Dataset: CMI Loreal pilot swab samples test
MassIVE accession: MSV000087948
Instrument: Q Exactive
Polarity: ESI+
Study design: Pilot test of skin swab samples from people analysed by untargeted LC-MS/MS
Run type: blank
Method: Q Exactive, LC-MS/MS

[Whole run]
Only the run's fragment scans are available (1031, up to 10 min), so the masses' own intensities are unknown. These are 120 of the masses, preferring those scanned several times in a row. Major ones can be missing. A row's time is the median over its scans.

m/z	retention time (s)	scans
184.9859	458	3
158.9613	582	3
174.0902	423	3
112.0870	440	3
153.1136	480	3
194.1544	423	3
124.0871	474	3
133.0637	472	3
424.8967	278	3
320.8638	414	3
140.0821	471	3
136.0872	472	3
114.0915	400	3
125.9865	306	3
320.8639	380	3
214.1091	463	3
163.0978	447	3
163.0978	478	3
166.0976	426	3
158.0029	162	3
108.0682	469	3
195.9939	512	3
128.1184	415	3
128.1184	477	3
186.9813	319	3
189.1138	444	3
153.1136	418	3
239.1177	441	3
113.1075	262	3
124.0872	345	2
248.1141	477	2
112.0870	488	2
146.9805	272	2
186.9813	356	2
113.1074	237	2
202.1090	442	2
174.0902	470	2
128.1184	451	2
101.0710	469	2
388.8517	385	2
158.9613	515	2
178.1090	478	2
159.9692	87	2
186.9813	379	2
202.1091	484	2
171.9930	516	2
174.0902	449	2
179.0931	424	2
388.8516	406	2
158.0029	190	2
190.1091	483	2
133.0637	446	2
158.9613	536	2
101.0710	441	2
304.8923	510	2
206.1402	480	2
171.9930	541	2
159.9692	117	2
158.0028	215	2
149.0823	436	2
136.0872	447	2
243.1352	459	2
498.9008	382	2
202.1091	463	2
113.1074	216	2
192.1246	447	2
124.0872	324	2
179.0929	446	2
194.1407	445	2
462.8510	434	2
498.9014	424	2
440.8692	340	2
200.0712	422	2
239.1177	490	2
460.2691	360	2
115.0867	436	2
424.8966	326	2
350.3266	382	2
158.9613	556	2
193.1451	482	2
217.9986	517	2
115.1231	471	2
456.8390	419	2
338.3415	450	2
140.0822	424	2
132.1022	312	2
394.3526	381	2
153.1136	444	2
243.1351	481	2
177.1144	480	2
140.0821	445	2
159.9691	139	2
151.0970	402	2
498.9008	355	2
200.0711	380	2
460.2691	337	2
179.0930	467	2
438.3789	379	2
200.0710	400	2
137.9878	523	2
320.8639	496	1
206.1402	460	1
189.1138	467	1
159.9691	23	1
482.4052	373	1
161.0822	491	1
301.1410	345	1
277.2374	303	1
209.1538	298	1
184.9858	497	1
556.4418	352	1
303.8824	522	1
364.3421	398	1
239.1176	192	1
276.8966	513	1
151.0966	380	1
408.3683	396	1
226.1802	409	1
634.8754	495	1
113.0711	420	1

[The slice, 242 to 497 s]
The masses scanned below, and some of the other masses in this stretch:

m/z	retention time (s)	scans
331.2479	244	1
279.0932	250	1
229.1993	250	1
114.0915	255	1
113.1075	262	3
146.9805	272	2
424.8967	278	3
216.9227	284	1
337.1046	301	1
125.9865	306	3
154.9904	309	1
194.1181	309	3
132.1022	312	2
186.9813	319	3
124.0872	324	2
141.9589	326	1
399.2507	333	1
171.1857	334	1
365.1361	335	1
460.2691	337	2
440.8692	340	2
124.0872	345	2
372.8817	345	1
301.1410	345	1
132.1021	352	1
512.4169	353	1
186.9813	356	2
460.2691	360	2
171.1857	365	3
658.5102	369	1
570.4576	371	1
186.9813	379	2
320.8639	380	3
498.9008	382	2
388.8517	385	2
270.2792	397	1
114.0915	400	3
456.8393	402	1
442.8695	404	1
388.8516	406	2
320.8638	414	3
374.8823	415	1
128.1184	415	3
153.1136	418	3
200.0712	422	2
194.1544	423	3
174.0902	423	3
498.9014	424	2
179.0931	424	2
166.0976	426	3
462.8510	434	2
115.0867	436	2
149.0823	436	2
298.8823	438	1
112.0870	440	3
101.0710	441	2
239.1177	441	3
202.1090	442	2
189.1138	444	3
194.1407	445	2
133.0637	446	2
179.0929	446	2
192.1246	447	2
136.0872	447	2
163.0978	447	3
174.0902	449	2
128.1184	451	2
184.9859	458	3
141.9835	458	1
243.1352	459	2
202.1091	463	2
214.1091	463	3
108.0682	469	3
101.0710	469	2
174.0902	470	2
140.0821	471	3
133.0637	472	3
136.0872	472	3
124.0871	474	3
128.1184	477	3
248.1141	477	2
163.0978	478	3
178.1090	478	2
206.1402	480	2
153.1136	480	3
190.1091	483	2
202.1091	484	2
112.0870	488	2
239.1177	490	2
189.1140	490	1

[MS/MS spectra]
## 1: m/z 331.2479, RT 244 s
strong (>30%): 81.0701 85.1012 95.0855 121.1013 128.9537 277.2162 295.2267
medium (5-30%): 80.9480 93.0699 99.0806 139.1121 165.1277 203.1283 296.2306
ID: Ion C18H35O5+, likely [M+H]+ of C18H34O5; structure open.
Peak assignments: 81.0701 C6H9+; 85.1012 C6H13+; 93.0699 C7H9+; 95.0855 C7H11+; 99.0806 C6H11O+; 121.1013 C9H13+; 139.1121 C9H15O+; 165.1277 C11H17O+; 203.1283 C10H19O4+; 277.2162 C18H29O2+; 295.2267 C18H31O3+

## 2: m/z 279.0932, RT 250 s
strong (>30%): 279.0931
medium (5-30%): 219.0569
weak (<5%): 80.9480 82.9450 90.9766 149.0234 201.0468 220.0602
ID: Best ion formula, uncertain: C18H16OP+.

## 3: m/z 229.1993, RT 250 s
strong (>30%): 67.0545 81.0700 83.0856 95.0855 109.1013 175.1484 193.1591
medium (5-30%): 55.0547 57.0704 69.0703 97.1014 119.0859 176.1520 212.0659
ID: Ion formula C13H26NO2+; adduct and structure open. What was isolated is the M+1 isotope of that ion.

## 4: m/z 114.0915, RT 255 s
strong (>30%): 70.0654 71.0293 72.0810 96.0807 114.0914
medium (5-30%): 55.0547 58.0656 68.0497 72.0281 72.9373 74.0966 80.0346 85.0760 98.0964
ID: Ion C6H12NO+, likely [M+H]+ of C6H11NO; structure open.
Chance of each structure for C6H11NO [M+H]+: 3-iminohexan-2-one, CCCC(=N)C(C)=O (0.04); 2-Acetylpyrrolidine, CC(=O)C1CCCN1 (0.04); 5-iminohexan-2-one, CC(=N)CCC(C)=O (0.03); other (0.89)
Peak assignments: 55.0547 C4H7+; 58.0656 C3H8N+; 68.0497 C4H6N+; 70.0654 C4H8N+; 72.0810 C4H10N+; 96.0807 C6H10N+; 114.0914 precursor

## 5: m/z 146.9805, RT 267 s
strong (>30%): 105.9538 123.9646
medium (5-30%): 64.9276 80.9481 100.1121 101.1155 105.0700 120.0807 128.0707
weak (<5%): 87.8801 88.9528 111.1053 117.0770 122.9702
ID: Likely inorganic or metal-containing ion.

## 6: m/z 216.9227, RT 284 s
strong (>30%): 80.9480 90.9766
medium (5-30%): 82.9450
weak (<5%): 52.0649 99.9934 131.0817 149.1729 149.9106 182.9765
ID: Reads as salt cluster ion (C2O2ClF3Na3+).

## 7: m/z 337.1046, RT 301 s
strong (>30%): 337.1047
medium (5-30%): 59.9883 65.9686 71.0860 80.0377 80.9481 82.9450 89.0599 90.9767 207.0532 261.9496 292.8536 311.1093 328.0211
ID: Ion formula C18H18NaO5+; adduct and structure open. Another ion of the same compound would help confirm this.

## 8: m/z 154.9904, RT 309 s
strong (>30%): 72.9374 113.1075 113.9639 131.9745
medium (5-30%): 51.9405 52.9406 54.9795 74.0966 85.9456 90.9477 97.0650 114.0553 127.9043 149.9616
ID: Likely inorganic or metal-containing ion.

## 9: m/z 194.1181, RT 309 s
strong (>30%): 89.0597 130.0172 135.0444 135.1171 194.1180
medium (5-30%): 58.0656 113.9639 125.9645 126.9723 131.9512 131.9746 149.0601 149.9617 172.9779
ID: Best ion formula, uncertain: C11H16NO2+. The call may need more than this one scan.

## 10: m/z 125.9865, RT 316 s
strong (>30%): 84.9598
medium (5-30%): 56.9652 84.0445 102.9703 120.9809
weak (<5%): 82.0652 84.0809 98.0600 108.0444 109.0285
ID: Reads as calcium adduct ion (CaC3H4NO2+).

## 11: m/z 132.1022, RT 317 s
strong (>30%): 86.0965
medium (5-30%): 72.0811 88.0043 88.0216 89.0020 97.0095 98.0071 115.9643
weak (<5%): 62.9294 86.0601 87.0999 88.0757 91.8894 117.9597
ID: Ion C6H14NO2+, likely [M+H]+ of C6H13NO2; structure open. Likely class: Carboxylic acids and derivatives.
Chance of each structure for C6H13NO2 [M+H]+: Leucine, CC(C)CC(N)C(=O)O (0.13); Isoleucine, CCC(C)C(N)C(=O)O (0.06); Norleucine, CCCCC(N)C(=O)O (0.04); other (0.77)
Peak assignments: 72.0811 C4H10N+; 86.0965 C5H12N+

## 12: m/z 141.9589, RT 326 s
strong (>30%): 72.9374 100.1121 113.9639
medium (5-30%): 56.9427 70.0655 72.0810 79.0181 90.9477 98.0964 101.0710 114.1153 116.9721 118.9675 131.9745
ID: Neutral losses: CO to 113.9639.

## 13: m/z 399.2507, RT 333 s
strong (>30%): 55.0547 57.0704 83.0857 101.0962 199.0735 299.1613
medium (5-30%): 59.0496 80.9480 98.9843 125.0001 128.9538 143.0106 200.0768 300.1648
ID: Best structure, with high confidence: Tri(butoxyethyl)phosphate, CCCCOCCOP(=O)(OCCOCCCC)OCCOCCCC (C18H39O7P, [M+H]+).
Chance of each structure for C18H39O7P [M+H]+: Tri(butoxyethyl)phosphate, CCCCOCCOP(=O)(OCCOCCCC)OCCOCCCC (0.95); other (0.05)
Peak assignments: 55.0547 C4H7+; 57.0704 C4H9+; 59.0496 C3H7O+; 83.0857 C6H11+; 98.9843 H4O4P+; 101.0962 C6H13O+; 125.0001 C2H6O4P+; 143.0106 C2H8O5P+; 199.0735 C6H16O5P+; 299.1613 C12H28O6P+

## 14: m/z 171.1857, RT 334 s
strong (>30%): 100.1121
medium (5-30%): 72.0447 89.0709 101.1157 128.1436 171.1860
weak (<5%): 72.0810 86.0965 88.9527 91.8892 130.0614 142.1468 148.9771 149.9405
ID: Ion C10H23N2+, likely [M+H]+ of C10H22N2; structure open.
Peak assignments: 72.0810 C4H10N+; 100.1121 C6H14N+; 128.1436 C8H18N+; 171.1860 precursor

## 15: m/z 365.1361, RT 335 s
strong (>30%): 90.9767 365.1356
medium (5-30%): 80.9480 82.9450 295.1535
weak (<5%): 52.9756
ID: Ion formula C20H22NaO5+; adduct and structure open. Another ion of the same compound would help confirm this.

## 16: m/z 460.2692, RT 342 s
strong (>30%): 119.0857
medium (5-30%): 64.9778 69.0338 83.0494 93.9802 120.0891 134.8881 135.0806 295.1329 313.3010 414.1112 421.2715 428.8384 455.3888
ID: Low-mass fragments fit 135.0806 C9H11O+, 119.0857 C9H11+, 83.0494 C5H7O+, 69.0338 C4H5O+.

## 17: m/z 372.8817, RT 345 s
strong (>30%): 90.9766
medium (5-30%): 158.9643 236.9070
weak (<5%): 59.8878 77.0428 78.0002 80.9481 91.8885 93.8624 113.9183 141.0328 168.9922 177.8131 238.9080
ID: Likely inorganic or metal-containing ion.

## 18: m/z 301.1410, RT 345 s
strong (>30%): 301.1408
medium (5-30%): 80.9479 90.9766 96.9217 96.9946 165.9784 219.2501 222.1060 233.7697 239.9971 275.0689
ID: Best ion formula, uncertain: C16H22NaO4+.

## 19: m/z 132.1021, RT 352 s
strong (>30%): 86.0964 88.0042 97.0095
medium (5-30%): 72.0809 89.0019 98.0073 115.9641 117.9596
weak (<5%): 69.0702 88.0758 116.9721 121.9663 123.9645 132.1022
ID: Ion C6H14NO2+, likely [M+H]+ of C6H13NO2; structure open. Some main peaks are unassigned, so the spectrum may be mixed.

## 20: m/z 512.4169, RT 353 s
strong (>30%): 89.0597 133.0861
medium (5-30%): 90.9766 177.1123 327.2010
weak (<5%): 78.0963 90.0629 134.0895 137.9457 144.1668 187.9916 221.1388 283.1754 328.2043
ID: Ion C26H58NO8+, likely [M+NH4]+ of C26H54O8; structure open. Likely class: Organooxygen compounds.
Peak assignments: 89.0597 C4H9O2+; 133.0861 C6H13O3+; 177.1123 C8H17O4+; 327.2010 C14H31O8+

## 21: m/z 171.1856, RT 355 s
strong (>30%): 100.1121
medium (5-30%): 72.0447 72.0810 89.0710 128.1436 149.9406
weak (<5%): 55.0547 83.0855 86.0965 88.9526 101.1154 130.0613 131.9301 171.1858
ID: Ion C10H23N2+, likely [M+H]+ of C10H22N2; structure open.
Peak assignments: 72.0810 C4H10N+; 86.0965 C5H12N+; 100.1121 C6H14N+; 128.1436 C8H18N+; 171.1858 precursor

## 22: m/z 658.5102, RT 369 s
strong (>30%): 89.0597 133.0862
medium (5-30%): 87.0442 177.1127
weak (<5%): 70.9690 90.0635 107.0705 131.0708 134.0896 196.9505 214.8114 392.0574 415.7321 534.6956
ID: Ion C33H72NO11+, likely [M+NH4]+ of C33H68O11; structure open.
Chance of each structure for C33H68O11 [M+NH4]+: C13-Alcohol-10-ethoxylate, CCCCCCCCCCCCCOCCOCCOCCOCCOCCOCCOCCOCCOCCOCCO (0.23); CCCCCCCCCCCC(C)OCCOCCOCCOCCOCCOCCOCCOCCOCCOCCO (0.20); CC(C)CCCCCCCCCCOCCOCCOCCOCCOCCOCCOCCOCCOCCOCCO (0.05); other (0.52)
Peak assignments: 87.0442 C4H7O2+; 89.0597 C4H9O2+; 133.0862 C6H13O3+; 177.1127 C8H17O4+

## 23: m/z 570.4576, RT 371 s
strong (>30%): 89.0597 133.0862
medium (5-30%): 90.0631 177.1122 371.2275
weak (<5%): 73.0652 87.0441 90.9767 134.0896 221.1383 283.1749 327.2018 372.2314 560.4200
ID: Ion C29H64NO9+, likely [M+NH4]+ of C29H60O9; structure open. Likely class: Organooxygen compounds.
Chance of each structure for C29H60O9 [M+NH4]+: CCCCCCCCCCCC(C)OCCOCCOCCOCCOCCOCCOCCOCCO (0.26); CCCCCCCCCCCCCOCCOCCOCCOCCOCCOCCOCCOCCO (0.14); CCCCCCCCCCC(CC)OCCOCCOCCOCCOCCOCCOCCOCCO (in silico) (0.04); CCCCCCC(CCCCCC)OCCOCCOCCOCCOCCOCCOCCOCCO (in silico) (0.03); other (0.53)
Peak assignments: 89.0597 C4H9O2+; 133.0862 C6H13O3+; 177.1122 C8H17O4+; 371.2275 C16H35O9+

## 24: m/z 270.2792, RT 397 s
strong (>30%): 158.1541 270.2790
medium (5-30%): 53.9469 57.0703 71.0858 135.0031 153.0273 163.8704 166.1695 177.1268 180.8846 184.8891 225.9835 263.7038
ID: Low-mass fragments fit 158.1541 C9H20NO+, 71.0858 C5H11+, 57.0703 C4H9+.

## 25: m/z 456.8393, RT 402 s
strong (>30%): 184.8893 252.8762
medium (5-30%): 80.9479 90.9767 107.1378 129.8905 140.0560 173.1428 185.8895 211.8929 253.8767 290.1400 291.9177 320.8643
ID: Likely inorganic or metal-containing ion.

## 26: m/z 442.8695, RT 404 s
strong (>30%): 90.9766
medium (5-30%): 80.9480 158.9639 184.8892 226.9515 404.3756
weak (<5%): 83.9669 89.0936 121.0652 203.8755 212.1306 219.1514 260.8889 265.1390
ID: Likely inorganic or metal-containing ion.

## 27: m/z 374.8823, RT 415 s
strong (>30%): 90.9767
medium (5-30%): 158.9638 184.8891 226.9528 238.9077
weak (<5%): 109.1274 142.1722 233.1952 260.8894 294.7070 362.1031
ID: Likely inorganic or metal-containing ion.

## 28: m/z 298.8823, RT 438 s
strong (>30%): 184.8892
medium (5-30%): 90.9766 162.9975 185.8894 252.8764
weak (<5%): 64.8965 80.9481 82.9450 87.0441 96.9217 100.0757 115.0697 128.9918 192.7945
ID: Likely inorganic or metal-containing ion.

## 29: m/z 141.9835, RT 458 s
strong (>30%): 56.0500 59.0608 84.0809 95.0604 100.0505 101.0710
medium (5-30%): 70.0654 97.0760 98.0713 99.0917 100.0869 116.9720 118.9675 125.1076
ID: Not annotated.

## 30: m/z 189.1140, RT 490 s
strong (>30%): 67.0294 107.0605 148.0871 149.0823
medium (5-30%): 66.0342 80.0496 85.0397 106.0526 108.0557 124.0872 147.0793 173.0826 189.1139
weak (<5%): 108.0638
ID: Best ion formula, uncertain: C10H13N4+.
Peak assignments: 66.0342 C4H4N+; 67.0294 C3H3N2+; 80.0496 C5H6N+; 107.0605 C6H7N2+; 108.0557 C5H6N3+; 124.0872 C6H10N3+; 148.0871 C8H10N3+; 149.0823 C7H9N4+; 173.0826 C9H9N4+; 189.1139 precursor

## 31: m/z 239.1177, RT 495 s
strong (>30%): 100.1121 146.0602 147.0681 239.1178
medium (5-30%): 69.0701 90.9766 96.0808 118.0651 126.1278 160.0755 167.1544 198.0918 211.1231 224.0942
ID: Best ion formula, uncertain: C15H15N2O+. The call may need more than this one scan.
Peak assignments: 69.0701 C5H9+; 96.0808 C6H10N+; 118.0651 C8H8N+; 146.0602 C9H8NO+; 147.0681 C9H9NO+•; 160.0755 C10H10NO+; 198.0918 C13H12NO+; 211.1231 C14H15N2+; 224.0942 C14H12N2O+•; 239.1178 precursor

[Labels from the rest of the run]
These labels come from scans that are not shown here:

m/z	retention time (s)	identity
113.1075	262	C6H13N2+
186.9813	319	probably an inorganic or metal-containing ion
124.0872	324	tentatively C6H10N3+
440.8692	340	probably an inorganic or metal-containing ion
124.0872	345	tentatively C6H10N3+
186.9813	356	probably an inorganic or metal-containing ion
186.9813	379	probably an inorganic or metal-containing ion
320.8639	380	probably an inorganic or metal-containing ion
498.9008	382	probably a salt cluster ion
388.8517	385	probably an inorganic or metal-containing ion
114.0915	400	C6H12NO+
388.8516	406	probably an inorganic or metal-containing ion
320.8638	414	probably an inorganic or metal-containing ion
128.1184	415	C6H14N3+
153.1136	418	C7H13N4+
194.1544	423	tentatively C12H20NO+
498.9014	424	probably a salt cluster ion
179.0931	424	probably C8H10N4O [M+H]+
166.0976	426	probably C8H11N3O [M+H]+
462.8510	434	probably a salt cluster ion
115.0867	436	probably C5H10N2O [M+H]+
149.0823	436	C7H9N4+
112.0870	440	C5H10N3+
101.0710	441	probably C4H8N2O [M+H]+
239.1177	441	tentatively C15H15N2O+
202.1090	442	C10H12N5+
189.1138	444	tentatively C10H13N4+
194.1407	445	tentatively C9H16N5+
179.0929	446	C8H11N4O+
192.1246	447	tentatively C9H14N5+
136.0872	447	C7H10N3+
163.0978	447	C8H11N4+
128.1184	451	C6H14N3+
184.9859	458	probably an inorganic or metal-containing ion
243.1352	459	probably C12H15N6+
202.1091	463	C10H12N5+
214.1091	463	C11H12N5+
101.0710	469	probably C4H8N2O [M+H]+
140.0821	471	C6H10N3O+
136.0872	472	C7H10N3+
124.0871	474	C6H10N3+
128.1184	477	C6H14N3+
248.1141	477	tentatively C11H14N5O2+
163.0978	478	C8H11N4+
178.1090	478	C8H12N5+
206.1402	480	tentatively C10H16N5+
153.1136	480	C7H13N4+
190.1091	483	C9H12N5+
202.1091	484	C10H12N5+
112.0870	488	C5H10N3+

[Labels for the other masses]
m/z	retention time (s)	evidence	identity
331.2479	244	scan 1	probably C18H34O5 [M+H]+
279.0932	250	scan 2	tentatively C18H16OP+
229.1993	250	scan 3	perhaps an isotope peak of C13H26NO2+
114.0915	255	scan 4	probably C6H11NO [M+H]+
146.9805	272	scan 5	probably an inorganic or metal-containing ion
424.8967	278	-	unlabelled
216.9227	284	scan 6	probably a salt cluster ion
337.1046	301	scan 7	probably C18H18NaO5+
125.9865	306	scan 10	probably a calcium adduct ion
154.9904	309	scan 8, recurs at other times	probably an inorganic or metal-containing ion (perhaps background, or a peak's tail)
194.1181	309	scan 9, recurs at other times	tentatively C11H16NO2+ (perhaps background, or a peak's tail)
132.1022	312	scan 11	probably C6H13NO2 [M+H]+
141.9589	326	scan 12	unlabelled
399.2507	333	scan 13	Tri(butoxyethyl)phosphate, C18H39O7P [M+H]+, usually a lab contaminant
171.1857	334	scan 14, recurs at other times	probably C10H22N2 [M+H]+ (perhaps background, or a peak's tail)
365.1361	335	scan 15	probably C20H22NaO5+
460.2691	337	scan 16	unlabelled
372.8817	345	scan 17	probably an inorganic or metal-containing ion
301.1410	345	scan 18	tentatively C16H22NaO4+
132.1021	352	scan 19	probably C6H13NO2 [M+H]+ (the spectrum may be mixed)
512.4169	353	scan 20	probably C26H54O8 [M+NH4]+, in a PEG-type series, so probably a contaminant
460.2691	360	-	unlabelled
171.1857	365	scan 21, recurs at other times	probably C10H22N2 [M+H]+ (perhaps background, or a peak's tail)
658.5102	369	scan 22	probably C33H68O11 [M+NH4]+
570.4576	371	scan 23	probably C29H60O9 [M+NH4]+, in a PEG-type series, so probably a contaminant
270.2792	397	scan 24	unlabelled
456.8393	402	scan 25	probably an inorganic or metal-containing ion
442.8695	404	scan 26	probably an inorganic or metal-containing ion
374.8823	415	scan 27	probably an inorganic or metal-containing ion
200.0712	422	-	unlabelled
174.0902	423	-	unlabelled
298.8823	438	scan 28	probably an inorganic or metal-containing ion
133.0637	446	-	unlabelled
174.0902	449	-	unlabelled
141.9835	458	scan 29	unlabelled
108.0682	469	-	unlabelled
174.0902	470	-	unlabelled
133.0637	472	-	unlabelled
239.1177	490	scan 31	tentatively C15H15N2O+
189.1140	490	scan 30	tentatively C10H13N4+